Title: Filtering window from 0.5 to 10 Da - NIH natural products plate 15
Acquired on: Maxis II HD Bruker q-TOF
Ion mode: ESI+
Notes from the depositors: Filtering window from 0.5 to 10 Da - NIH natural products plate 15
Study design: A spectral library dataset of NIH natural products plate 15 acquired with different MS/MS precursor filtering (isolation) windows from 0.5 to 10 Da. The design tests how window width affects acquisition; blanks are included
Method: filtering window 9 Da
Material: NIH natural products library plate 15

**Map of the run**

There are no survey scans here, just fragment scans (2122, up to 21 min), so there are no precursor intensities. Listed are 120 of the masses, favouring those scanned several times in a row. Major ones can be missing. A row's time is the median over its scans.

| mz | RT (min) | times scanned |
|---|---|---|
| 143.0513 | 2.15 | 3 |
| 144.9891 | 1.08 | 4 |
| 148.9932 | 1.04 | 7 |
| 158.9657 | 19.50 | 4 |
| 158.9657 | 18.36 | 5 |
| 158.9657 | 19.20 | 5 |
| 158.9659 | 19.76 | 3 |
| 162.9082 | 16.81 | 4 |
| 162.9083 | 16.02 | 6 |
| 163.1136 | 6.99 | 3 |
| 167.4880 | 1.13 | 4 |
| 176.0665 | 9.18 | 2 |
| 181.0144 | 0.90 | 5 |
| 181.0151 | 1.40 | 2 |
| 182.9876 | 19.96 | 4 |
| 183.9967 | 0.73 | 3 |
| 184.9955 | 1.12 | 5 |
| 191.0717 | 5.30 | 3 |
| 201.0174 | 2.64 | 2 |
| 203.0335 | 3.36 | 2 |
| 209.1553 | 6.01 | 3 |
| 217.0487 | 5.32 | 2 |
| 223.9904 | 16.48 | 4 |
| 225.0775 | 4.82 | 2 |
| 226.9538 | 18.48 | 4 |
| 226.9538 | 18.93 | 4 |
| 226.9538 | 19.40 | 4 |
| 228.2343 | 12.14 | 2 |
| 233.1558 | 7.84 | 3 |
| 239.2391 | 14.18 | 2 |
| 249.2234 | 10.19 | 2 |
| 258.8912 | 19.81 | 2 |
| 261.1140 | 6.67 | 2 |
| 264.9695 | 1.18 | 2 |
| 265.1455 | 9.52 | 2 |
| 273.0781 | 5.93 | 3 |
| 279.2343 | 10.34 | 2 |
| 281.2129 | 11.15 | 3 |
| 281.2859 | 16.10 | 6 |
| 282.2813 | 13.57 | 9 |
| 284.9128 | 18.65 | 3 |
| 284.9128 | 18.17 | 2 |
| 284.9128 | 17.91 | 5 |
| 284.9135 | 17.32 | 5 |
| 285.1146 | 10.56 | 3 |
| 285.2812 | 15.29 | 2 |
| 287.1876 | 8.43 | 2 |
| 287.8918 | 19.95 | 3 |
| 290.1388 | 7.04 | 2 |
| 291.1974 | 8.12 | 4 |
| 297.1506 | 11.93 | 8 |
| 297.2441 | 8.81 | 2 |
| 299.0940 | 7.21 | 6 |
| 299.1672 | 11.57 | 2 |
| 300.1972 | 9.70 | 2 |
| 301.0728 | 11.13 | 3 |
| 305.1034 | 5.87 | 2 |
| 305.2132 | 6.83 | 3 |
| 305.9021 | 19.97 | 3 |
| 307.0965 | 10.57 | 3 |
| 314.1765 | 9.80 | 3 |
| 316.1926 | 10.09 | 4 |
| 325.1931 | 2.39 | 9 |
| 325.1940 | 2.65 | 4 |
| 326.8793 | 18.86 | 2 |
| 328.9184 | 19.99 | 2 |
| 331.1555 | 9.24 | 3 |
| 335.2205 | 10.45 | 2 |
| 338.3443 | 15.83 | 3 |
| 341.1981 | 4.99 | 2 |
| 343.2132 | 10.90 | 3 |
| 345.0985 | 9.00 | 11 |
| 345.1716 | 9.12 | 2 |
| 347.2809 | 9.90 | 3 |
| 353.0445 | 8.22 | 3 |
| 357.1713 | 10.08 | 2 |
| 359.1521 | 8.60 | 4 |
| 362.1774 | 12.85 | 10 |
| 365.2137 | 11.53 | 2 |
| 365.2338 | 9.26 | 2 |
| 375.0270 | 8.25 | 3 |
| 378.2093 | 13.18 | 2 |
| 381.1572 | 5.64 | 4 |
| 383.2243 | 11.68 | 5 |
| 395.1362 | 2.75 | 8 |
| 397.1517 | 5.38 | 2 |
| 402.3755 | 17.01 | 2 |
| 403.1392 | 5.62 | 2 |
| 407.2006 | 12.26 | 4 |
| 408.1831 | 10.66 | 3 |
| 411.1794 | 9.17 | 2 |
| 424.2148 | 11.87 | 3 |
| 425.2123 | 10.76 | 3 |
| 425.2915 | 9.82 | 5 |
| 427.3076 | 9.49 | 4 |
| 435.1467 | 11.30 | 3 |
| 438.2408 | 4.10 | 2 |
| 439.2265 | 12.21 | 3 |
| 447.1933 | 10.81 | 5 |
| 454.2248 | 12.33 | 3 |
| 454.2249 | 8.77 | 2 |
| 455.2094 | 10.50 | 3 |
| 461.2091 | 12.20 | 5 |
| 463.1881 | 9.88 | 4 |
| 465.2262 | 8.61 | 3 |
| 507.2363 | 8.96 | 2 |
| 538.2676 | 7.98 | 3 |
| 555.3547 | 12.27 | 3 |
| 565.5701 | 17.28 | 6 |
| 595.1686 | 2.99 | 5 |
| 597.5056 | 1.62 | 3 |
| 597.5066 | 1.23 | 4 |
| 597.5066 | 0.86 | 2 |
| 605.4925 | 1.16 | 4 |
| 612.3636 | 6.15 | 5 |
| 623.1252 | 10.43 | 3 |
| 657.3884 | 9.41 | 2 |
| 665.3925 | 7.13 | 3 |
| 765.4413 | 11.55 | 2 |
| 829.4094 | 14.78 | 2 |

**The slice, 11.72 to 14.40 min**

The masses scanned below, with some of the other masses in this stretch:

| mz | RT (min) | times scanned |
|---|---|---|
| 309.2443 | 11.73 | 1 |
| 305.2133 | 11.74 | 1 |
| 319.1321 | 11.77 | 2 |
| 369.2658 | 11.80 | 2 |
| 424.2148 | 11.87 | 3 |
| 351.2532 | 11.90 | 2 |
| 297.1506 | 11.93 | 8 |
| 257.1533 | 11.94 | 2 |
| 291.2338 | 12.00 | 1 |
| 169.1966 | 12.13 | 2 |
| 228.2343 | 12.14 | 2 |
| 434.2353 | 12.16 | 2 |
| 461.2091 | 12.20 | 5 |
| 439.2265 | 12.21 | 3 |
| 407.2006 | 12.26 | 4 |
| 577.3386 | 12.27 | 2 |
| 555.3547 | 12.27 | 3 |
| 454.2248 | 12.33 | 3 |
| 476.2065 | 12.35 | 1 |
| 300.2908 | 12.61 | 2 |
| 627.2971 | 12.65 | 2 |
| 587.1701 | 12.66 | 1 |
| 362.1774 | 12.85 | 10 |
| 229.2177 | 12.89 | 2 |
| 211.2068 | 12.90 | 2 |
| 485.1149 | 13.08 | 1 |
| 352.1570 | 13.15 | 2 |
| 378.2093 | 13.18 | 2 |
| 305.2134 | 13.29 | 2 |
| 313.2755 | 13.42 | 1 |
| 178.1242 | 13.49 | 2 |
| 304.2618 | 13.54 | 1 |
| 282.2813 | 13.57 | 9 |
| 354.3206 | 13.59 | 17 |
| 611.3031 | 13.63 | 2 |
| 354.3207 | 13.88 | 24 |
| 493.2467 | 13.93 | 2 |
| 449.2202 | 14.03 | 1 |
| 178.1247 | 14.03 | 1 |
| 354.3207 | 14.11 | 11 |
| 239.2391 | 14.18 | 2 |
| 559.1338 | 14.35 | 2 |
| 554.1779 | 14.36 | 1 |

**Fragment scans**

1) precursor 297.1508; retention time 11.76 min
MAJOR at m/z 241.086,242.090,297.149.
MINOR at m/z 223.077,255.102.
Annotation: Composition C19H21O3+; not identified further.
Annotated peaks: m/z 297.149 C19H21O3+ (precursor); m/z 255.102 C16H15O3+ loss of C3H6; m/z 241.086 C15H13O3+ loss of C4H8; m/z 223.077 C15H11O2+ loss of C4H10O

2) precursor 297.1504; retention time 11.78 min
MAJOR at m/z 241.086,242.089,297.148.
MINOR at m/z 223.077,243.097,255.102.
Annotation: Ion C19H21O3+, likely [M+H]+ of C19H20O3; structure open. Likely class: Coumarins and derivatives.
Annotated peaks: m/z 297.148 C19H21O3+ (precursor); m/z 255.102 C16H15O3+ loss of C3H6; m/z 241.086 C15H13O3+ loss of C4H8
Possible structures for C19H20O3 [M+H]+ (probability): Dimethyl allyl xanthyletin, C=CC(C)(C)c1cc2cc3c(cc2oc1=O)OC(C)(C)C=C3 (0.09); exo-Dehydrochalepin, C=CC(C)(C)c1cc2cc3c(cc2oc1=O)OC(C(=C)C)C3 (0.04); none of these (0.87)

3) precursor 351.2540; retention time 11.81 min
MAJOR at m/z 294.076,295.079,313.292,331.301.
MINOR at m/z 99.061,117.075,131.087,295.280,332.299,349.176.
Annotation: Tentative composition C21H35O4+. Another ion of the same compound would help confirm this. Much of the strong signal is not assigned to this ion.

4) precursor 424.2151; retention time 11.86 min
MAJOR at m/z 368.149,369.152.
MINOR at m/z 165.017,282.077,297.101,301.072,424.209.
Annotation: Ion C25H30NO5+, likely [M+H]+ of C25H29NO5; structure open.
Annotated peaks: m/z 368.149 C21H22NO5+ loss of C4H8; m/z 282.077 C16H12NO4+

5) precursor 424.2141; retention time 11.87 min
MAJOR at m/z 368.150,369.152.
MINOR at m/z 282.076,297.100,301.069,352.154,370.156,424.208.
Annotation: Ion C25H30NO5+, likely [M+H]+ of C25H29NO5; structure open.
Annotated peaks: m/z 424.208 C25H30NO5+ (precursor); m/z 368.150 C21H22NO5+ loss of C4H8; m/z 282.076 C16H12NO4+

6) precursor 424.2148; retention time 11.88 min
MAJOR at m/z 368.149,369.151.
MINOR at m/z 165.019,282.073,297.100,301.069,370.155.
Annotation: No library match. Ranked ion formulas (unconfirmed): C25H30NO5+, score 0.69. Assuming C25H30NO5+: assigned ions: 368.149 C21H22NO5+, 165.019 C8H5O4+. Precursor loses C4H8 to 368.149.

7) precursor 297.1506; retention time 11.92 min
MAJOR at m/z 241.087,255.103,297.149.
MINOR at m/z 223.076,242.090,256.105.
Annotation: Composition C19H21O3+; not identified further. Likely class: Coumarins and derivatives.
Annotated peaks: m/z 297.149 C19H21O3+ (precursor); m/z 255.103 C16H15O3+ loss of C3H6; m/z 241.087 C15H13O3+ loss of C4H8; m/z 223.076 C15H11O2+ loss of C4H10O

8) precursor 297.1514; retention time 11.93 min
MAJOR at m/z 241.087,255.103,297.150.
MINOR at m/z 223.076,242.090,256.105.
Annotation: Ion C19H21O3+, likely [M+H]+ of C19H20O3; structure open.
Annotated peaks: m/z 297.150 C19H21O3+ (precursor); m/z 255.103 C16H15O3+ loss of C3H6; m/z 241.087 C15H13O3+ loss of C4H8; m/z 223.076 C15H11O2+ loss of C4H10O
Possible structures for C19H20O3 [M+H]+ (probability): Dimethyl allyl xanthyletin, C=CC(C)(C)c1cc2cc3c(cc2oc1=O)OC(C)(C)C=C3 (0.09); exo-Dehydrochalepin, C=CC(C)(C)c1cc2cc3c(cc2oc1=O)OC(C(=C)C)C3 (0.04); none of these (0.87)

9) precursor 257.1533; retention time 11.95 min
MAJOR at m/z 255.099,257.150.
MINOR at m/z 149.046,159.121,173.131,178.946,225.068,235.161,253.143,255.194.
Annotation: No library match. No formula scored well.

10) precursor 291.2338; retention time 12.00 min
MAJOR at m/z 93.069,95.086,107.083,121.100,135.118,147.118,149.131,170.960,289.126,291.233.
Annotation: Composition C19H31O2+; not identified further.

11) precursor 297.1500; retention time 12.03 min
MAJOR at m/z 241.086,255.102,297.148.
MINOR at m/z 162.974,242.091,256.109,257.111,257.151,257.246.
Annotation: Tentative composition C19H21O3+. This scan alone may not settle the call.
Annotated peaks: m/z 297.148 C19H21O3+ (precursor); m/z 255.102 C16H15O3+ loss of C3H6; m/z 241.086 C15H13O3+ loss of C4H8

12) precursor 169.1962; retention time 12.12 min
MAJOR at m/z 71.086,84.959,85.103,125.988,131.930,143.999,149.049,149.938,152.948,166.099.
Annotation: Tentative composition C12H25+. Much of the strong signal is not assigned to this ion.

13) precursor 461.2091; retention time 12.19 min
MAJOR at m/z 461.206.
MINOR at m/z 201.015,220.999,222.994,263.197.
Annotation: Ion C24H35ClNaO5+, likely [M+Na]+ of C24H35ClO5; structure open. Likely class: Prenol lipids.
Annotated peaks: m/z 461.206 C24H35ClNaO5+ (precursor); m/z 220.999 C9H7ClNaO3+; m/z 201.015 C9H6NaO4+
Possible structures for C24H35ClO5 [M+Na]+ (probability): COC(C)(C)C(O)CCC(C)=CCCC(C)=CCc1c(O)c(Cl)c(C)c(C=O)c1O (0.23); CC(=CCc1c(O)c(Cl)c(C)c(C=O)c1O)CCC=C(C)CCCC(O)C(C)(C)O (in silico) (0.12); none of these (0.65)

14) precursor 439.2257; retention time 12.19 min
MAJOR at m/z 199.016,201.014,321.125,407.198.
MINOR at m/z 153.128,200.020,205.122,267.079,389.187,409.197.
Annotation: Elutes with scan 13, and the two masses fit one molecule, C24H35ClO5, as [M+Na]+ there and [M+H]+ here. [M+H]+ of C24H35ClO5, probably COC(C)(C)C(O)CCC(C)=CCCC(C)=CCc1c(O)c(Cl)c(C)c(C=O)c1O.
Annotated peaks: m/z 407.198 C23H32ClO4+ loss of CH4O; m/z 389.187 C23H30ClO3+; m/z 321.125 C18H22ClO3+ (piece *CC(C)=CCCC(C)=CCc1c(O)c(Cl)c(C)c(C=O)c1O); m/z 267.079 C14H16ClO3+ (piece *CCC(C)=CCc1c(O)c(Cl)c(C)c(C=O)c1O); m/z 205.122 C13H17O2+; m/z 199.016 C9H8ClO3+ (piece *Cc1c(O)c(Cl)c(C)c(C=O)c1O); m/z 153.128 C10H17O+
Possible structures for C24H35ClO5 [M+H]+ (probability): COC(C)(C)C(O)CCC(C)=CCCC(C)=CCc1c(O)c(Cl)c(C)c(C=O)c1O (0.78); none of these (0.22)

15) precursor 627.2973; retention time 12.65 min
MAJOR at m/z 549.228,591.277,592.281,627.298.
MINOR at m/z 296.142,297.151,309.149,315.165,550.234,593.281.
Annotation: Formula only (level 4): C32H35FN10O3, [M+H]+.
Annotated peaks: m/z 627.298 C32H36FN10O3+ (precursor); m/z 591.277 C32H32FN10O+ loss of 2 H2O; m/z 549.228 C29H26FN10O+; m/z 296.142 C14H19FN3O3+

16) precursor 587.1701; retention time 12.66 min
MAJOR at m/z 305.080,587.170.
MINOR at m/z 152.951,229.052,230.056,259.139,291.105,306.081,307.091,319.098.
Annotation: Composition C34H28NaO8+; not identified further. This scan alone may not settle the call.
Annotated peaks: m/z 587.170 C34H28NaO8+ (precursor); m/z 319.098 C20H15O4+

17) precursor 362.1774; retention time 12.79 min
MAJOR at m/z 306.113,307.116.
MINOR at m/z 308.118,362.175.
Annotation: Ion C23H24NO3+, likely [M+H]+ of C23H23NO3; structure open.
Annotated peaks: m/z 362.175 C23H24NO3+ (precursor); m/z 306.113 C19H16NO3+ loss of C4H8
Possible structures for C23H23NO3 [M+H]+ (probability): severifoline, CC(C)=CCc1c2c(c3[nH]c4ccccc4c(=O)c3c1O)C=CC(C)(C)O2 (0.21); none of these (0.79)

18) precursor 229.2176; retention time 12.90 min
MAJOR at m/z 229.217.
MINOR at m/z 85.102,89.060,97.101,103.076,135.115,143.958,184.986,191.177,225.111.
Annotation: Composition C14H29O2+; not identified further.

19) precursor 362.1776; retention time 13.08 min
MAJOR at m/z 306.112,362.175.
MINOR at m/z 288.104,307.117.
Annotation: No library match. Ranked ion formulas (unconfirmed): C23H24NO3+, score 0.61. Precursor loses C4H8 to 306.112.

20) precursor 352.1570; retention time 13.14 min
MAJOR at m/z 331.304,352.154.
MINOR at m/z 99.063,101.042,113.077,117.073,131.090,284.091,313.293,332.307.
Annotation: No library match. No formula scored well.

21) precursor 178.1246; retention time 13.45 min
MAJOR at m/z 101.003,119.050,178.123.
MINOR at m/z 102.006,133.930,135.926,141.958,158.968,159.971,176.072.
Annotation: Tentative composition C11H16NO+. This scan alone may not settle the call.

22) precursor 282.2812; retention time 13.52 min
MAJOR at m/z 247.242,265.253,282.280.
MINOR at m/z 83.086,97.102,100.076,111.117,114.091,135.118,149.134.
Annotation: Tentatively the lipid FA 18:1 amide (C18H35NO, [M+H]+).
Annotated peaks: m/z 282.280 C18H36NO+ (precursor); m/z 265.253 C18H33O+ loss of NH3; m/z 247.242 C18H31+ loss of H2O + NH3; m/z 135.118 C10H15+; m/z 114.091 C6H12NO+; m/z 111.117 C8H15+; m/z 100.076 C5H10NO+; m/z 97.102 C7H13+; m/z 83.086 C6H11+

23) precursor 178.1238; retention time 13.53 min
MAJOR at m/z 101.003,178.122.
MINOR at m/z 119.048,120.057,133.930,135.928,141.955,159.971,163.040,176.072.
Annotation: Tentative composition C11H16NO+. This scan alone may not settle the call.

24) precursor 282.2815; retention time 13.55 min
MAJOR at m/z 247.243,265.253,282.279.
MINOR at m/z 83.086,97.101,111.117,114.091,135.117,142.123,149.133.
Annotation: Tentatively the lipid FA 18:1 amide (C18H35NO, [M+H]+).
Annotated peaks: m/z 282.279 C18H36NO+ (precursor); m/z 265.253 C18H33O+ loss of NH3; m/z 247.243 C18H31+ loss of H2O + NH3; m/z 149.133 C11H17+; m/z 142.123 C8H16NO+; m/z 135.117 C10H15+; m/z 114.091 C6H12NO+; m/z 111.117 C8H15+; m/z 97.101 C7H13+; m/z 83.086 C6H11+

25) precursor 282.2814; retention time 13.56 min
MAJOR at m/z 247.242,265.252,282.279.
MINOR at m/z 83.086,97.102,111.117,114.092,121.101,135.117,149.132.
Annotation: Tentatively the lipid FA 18:1 amide (C18H35NO, [M+H]+).
Annotated peaks: m/z 282.279 C18H36NO+ (precursor); m/z 265.252 C18H33O+ loss of NH3; m/z 247.242 C18H31+ loss of H2O + NH3; m/z 149.132 C11H17+; m/z 135.117 C10H15+; m/z 121.101 C9H13+; m/z 114.092 C6H12NO+; m/z 111.117 C8H15+; m/z 97.102 C7H13+; m/z 83.086 C6H11+

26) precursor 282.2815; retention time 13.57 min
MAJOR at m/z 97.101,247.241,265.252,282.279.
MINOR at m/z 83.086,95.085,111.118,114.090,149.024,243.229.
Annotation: Tentatively the lipid FA 18:1 amide (C18H35NO, [M+H]+).
Annotated peaks: m/z 282.279 C18H36NO+ (precursor); m/z 265.252 C18H33O+ loss of NH3; m/z 247.241 C18H31+ loss of H2O + NH3; m/z 111.118 C8H15+; m/z 97.101 C7H13+; m/z 95.085 C7H11+; m/z 83.086 C6H11+

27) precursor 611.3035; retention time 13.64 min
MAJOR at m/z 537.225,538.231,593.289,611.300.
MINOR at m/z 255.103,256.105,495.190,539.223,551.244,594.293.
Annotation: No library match. No formula scored well. Precursor loses H2O to 593.289.

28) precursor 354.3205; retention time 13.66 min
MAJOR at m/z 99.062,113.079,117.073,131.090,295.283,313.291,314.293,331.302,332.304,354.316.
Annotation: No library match. No formula scored well.

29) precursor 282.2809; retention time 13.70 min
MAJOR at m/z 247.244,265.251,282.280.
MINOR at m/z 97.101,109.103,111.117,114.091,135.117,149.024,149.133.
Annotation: Tentatively the lipid FA 18:1 amide (C18H35NO, [M+H]+).
Annotated peaks: m/z 282.280 C18H36NO+ (precursor); m/z 247.244 C18H31+ loss of H2O + NH3; m/z 149.133 C11H17+; m/z 135.117 C10H15+; m/z 114.091 C6H12NO+; m/z 111.117 C8H15+; m/z 97.101 C7H13+

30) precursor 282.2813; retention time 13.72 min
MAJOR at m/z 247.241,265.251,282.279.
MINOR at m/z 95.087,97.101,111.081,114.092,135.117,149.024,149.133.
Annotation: Composition C18H36NO+; not identified further.
Annotated peaks: m/z 282.279 C18H36NO+ (precursor); m/z 149.133 C11H17+; m/z 135.117 C10H15+; m/z 114.092 C6H12NO+; m/z 111.081 C7H11O+; m/z 97.101 C7H13+

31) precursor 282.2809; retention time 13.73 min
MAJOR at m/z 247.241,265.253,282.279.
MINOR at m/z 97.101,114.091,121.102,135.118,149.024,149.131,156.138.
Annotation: Composition C18H36NO+; not identified further. This scan alone may not settle the call.

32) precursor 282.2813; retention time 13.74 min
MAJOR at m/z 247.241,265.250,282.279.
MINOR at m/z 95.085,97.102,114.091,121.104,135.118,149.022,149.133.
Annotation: Composition C18H36NO+; not identified further. This scan alone may not settle the call.

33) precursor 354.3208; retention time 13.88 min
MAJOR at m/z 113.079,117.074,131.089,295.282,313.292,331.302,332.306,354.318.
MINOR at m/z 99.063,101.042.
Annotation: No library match. No formula scored well.

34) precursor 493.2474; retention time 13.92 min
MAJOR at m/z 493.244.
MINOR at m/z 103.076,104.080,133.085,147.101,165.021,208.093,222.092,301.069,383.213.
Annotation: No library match. Ranked ion formulas (unconfirmed): C27H33N4O5+, score 0.12. By mass alone: 103.076 C5H11O2+.

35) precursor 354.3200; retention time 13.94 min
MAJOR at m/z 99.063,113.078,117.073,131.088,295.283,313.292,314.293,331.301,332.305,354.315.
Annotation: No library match. No formula scored well.

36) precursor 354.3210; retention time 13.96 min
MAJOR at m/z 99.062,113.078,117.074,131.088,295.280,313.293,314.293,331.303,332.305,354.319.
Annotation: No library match. No formula scored well.

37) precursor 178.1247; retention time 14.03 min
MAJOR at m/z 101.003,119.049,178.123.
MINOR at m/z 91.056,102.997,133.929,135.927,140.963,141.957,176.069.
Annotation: Tentative composition C11H16NO+. This scan alone may not settle the call.

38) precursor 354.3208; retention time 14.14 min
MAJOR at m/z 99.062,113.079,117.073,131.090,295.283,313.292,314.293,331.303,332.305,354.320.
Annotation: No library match. No formula scored well.

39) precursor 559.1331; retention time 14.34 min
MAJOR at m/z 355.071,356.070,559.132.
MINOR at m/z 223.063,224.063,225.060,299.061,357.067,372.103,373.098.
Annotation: Likely siloxane background ion.

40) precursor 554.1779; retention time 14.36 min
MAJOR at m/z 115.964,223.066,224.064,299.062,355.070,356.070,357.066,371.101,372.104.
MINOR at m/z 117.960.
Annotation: Likely siloxane background ion.

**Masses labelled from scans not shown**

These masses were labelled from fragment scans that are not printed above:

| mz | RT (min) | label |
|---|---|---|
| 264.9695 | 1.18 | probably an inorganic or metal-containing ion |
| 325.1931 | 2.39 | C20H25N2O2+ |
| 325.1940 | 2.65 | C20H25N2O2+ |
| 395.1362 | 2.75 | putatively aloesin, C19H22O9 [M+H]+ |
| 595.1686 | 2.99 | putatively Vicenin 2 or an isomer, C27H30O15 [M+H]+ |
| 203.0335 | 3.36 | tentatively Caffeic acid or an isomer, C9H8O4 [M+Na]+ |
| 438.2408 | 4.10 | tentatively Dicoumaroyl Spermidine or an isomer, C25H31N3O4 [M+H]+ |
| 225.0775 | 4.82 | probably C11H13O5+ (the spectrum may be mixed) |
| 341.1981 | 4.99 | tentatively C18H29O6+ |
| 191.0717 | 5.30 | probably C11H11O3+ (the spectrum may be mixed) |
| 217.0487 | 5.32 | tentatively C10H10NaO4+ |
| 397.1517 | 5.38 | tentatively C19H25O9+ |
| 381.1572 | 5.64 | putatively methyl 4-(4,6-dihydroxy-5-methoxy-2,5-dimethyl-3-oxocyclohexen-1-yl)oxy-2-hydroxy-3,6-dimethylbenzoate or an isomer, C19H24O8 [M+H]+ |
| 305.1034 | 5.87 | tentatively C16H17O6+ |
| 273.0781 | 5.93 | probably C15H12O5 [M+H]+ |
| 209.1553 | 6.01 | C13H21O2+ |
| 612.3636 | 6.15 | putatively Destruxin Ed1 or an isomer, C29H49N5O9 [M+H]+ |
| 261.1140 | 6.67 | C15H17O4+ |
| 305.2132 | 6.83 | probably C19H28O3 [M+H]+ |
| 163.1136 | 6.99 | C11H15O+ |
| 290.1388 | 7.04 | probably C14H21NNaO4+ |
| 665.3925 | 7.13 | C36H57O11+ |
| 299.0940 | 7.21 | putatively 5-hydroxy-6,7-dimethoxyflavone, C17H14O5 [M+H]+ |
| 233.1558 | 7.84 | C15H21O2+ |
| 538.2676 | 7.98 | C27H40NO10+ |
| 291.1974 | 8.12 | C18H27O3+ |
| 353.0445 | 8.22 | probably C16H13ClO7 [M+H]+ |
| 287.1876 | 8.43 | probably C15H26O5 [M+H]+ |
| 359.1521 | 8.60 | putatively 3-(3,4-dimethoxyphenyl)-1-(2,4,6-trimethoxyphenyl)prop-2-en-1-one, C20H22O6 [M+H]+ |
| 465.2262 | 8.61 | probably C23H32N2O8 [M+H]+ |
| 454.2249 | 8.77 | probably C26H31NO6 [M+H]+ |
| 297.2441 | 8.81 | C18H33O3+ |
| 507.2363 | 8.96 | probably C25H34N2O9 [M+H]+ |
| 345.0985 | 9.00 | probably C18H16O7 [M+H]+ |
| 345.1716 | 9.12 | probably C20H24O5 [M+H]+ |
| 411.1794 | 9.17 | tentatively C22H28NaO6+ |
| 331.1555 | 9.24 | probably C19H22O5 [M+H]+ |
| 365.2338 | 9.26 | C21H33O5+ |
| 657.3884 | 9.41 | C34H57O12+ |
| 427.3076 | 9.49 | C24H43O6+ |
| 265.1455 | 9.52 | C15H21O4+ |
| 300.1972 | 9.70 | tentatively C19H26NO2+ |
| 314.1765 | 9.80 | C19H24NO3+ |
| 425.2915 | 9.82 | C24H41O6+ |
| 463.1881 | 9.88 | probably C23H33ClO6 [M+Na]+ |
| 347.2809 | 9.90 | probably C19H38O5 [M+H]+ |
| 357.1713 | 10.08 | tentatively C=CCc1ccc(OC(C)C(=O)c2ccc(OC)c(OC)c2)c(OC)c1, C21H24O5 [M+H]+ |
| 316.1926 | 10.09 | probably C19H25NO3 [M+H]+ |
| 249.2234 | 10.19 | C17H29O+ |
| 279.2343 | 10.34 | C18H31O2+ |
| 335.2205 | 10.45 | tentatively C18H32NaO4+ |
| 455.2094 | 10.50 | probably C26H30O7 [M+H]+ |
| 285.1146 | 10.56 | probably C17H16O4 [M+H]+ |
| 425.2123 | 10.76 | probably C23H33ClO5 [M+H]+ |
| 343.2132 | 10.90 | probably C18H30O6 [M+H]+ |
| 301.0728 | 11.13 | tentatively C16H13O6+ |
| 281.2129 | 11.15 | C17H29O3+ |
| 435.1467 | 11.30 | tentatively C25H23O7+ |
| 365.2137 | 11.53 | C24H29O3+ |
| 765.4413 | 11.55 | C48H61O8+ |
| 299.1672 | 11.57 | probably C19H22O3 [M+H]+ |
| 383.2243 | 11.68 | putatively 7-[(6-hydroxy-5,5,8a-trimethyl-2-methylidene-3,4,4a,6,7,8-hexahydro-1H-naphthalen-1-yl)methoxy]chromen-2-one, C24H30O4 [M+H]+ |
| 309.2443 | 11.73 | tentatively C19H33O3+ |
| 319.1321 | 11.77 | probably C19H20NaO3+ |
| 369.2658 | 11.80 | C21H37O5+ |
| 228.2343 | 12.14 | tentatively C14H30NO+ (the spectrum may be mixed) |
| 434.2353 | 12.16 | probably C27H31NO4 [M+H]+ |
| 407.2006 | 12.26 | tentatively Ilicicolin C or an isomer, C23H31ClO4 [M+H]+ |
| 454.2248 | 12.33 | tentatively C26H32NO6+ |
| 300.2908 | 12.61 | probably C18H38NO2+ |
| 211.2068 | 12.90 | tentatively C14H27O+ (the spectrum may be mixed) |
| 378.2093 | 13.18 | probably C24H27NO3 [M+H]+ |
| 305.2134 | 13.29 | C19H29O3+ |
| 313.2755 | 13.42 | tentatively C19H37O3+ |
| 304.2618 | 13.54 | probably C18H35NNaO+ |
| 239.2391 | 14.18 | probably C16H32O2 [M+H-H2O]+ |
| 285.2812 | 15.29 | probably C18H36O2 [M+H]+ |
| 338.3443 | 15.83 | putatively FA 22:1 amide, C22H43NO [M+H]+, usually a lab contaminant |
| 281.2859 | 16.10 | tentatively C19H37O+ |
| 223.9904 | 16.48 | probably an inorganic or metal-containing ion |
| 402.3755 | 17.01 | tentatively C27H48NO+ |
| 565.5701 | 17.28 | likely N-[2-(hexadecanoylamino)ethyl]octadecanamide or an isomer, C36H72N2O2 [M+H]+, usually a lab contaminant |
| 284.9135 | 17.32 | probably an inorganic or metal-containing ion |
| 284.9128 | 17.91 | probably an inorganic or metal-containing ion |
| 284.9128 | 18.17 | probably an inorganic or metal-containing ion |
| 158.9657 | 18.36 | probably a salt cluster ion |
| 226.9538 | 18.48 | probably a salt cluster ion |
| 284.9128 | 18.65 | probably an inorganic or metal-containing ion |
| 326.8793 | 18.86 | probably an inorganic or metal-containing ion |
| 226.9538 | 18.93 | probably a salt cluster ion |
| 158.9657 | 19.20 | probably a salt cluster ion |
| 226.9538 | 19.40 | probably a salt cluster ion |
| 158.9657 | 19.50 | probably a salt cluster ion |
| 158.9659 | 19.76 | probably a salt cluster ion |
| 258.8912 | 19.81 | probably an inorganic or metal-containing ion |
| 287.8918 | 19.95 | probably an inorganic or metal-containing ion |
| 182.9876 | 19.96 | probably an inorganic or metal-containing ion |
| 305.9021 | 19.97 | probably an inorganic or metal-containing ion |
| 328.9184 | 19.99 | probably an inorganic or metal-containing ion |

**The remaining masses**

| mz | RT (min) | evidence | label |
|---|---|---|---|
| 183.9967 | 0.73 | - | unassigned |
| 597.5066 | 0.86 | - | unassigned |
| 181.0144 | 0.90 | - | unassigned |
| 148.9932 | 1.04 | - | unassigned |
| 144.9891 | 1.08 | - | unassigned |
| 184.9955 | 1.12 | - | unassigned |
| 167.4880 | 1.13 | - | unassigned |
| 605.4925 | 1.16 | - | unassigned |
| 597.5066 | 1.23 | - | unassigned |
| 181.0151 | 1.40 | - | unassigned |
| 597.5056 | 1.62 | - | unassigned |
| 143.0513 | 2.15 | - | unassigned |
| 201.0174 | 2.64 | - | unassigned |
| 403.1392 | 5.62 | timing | probably [M+Na]+ of the molecule that gives 381.1572 (C19H24O8) |
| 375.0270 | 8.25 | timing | probably [M+Na]+ of the molecule that gives 353.0445 (C16H13ClO7) |
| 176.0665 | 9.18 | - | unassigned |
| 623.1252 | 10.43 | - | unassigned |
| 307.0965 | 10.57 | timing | probably [M+Na]+ of the molecule that gives 285.1146 (C17H16O4) |
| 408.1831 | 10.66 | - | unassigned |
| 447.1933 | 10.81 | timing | probably [M+Na]+ of the molecule that gives 425.2123 (C23H33ClO5) |
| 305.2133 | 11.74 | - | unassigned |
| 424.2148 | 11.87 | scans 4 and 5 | probably C25H29NO5 [M+H]+ |
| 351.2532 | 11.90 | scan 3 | tentatively C21H35O4+ (the spectrum may be mixed) |
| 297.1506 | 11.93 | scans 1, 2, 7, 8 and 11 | probably C19H20O3 [M+H]+ |
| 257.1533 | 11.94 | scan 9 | unassigned |
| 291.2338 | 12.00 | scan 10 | probably C19H31O2+ |
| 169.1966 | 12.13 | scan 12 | tentatively C12H25+ (the spectrum may be mixed) |
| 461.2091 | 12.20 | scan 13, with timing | probably [M+Na]+ of the molecule that gives 439.2265 (C24H35ClO5) |
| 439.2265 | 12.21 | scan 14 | likely COC(C)(C)C(O)CCC(C)=CCCC(C)=CCc1c(O)c(Cl)c(C)c(C=O)c1O, C24H35ClO5 [M+H]+ |
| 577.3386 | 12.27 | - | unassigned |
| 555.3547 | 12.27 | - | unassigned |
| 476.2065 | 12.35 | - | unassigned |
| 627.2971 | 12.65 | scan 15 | probably C32H35FN10O3 [M+H]+ |
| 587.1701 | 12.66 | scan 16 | probably C34H28NaO8+ |
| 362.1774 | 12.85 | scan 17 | probably C23H23NO3 [M+H]+ |
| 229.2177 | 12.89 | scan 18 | probably C14H29O2+ |
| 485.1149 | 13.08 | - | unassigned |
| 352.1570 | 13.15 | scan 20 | unassigned |
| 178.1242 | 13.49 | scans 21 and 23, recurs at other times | tentatively C11H16NO+ (perhaps background, or a peak's tail) |
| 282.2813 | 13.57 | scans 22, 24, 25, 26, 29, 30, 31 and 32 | tentatively FA 18:1 amide, C18H35NO [M+H]+, usually a lab contaminant |
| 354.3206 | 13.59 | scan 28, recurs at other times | unassigned (perhaps background, or a peak's tail) |
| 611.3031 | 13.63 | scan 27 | unassigned |
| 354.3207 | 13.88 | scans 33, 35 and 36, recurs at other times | unassigned (perhaps background, or a peak's tail) |
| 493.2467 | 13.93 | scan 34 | unassigned |
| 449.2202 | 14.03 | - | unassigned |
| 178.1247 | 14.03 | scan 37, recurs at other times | tentatively C11H16NO+ (perhaps background, or a peak's tail) |
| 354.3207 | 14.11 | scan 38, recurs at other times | unassigned (perhaps background, or a peak's tail) |
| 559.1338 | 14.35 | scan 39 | probably a siloxane background ion |
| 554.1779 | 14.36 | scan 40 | probably a siloxane background ion |
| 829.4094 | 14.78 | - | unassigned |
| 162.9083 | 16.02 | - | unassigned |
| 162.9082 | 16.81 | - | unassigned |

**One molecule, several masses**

- At 5.64 min, 2 masses probably come from one molecule, putatively methyl 4-(4,6-dihydroxy-5-methoxy-2,5-dimethyl-3-oxocyclohexen-1-yl)oxy-2-hydroxy-3,6-dimethylbenzoate or an isomer (C19H24O8): 381.1572 [M+H]+ and 403.1392 [M+Na]+.
- At 8.22 min, 2 masses probably come from one molecule, C16H13ClO7: 353.0445 [M+H]+ and 375.0270 [M+Na]+.
- At 10.56 min, 2 masses probably come from one molecule, C17H16O4: 285.1146 [M+H]+ and 307.0965 [M+Na]+.
- At 10.76 min, 2 masses probably come from one molecule, C23H33ClO5: 425.2123 [M+H]+ and 447.1933 [M+Na]+.
- At 12.21 min, 2 masses probably come from one molecule, likely COC(C)(C)C(O)CCC(C)=CCCC(C)=CCc1c(O)c(Cl)c(C)c(C=O)c1O (C24H35ClO5): 439.2265 [M+H]+ and 461.2091 [M+Na]+.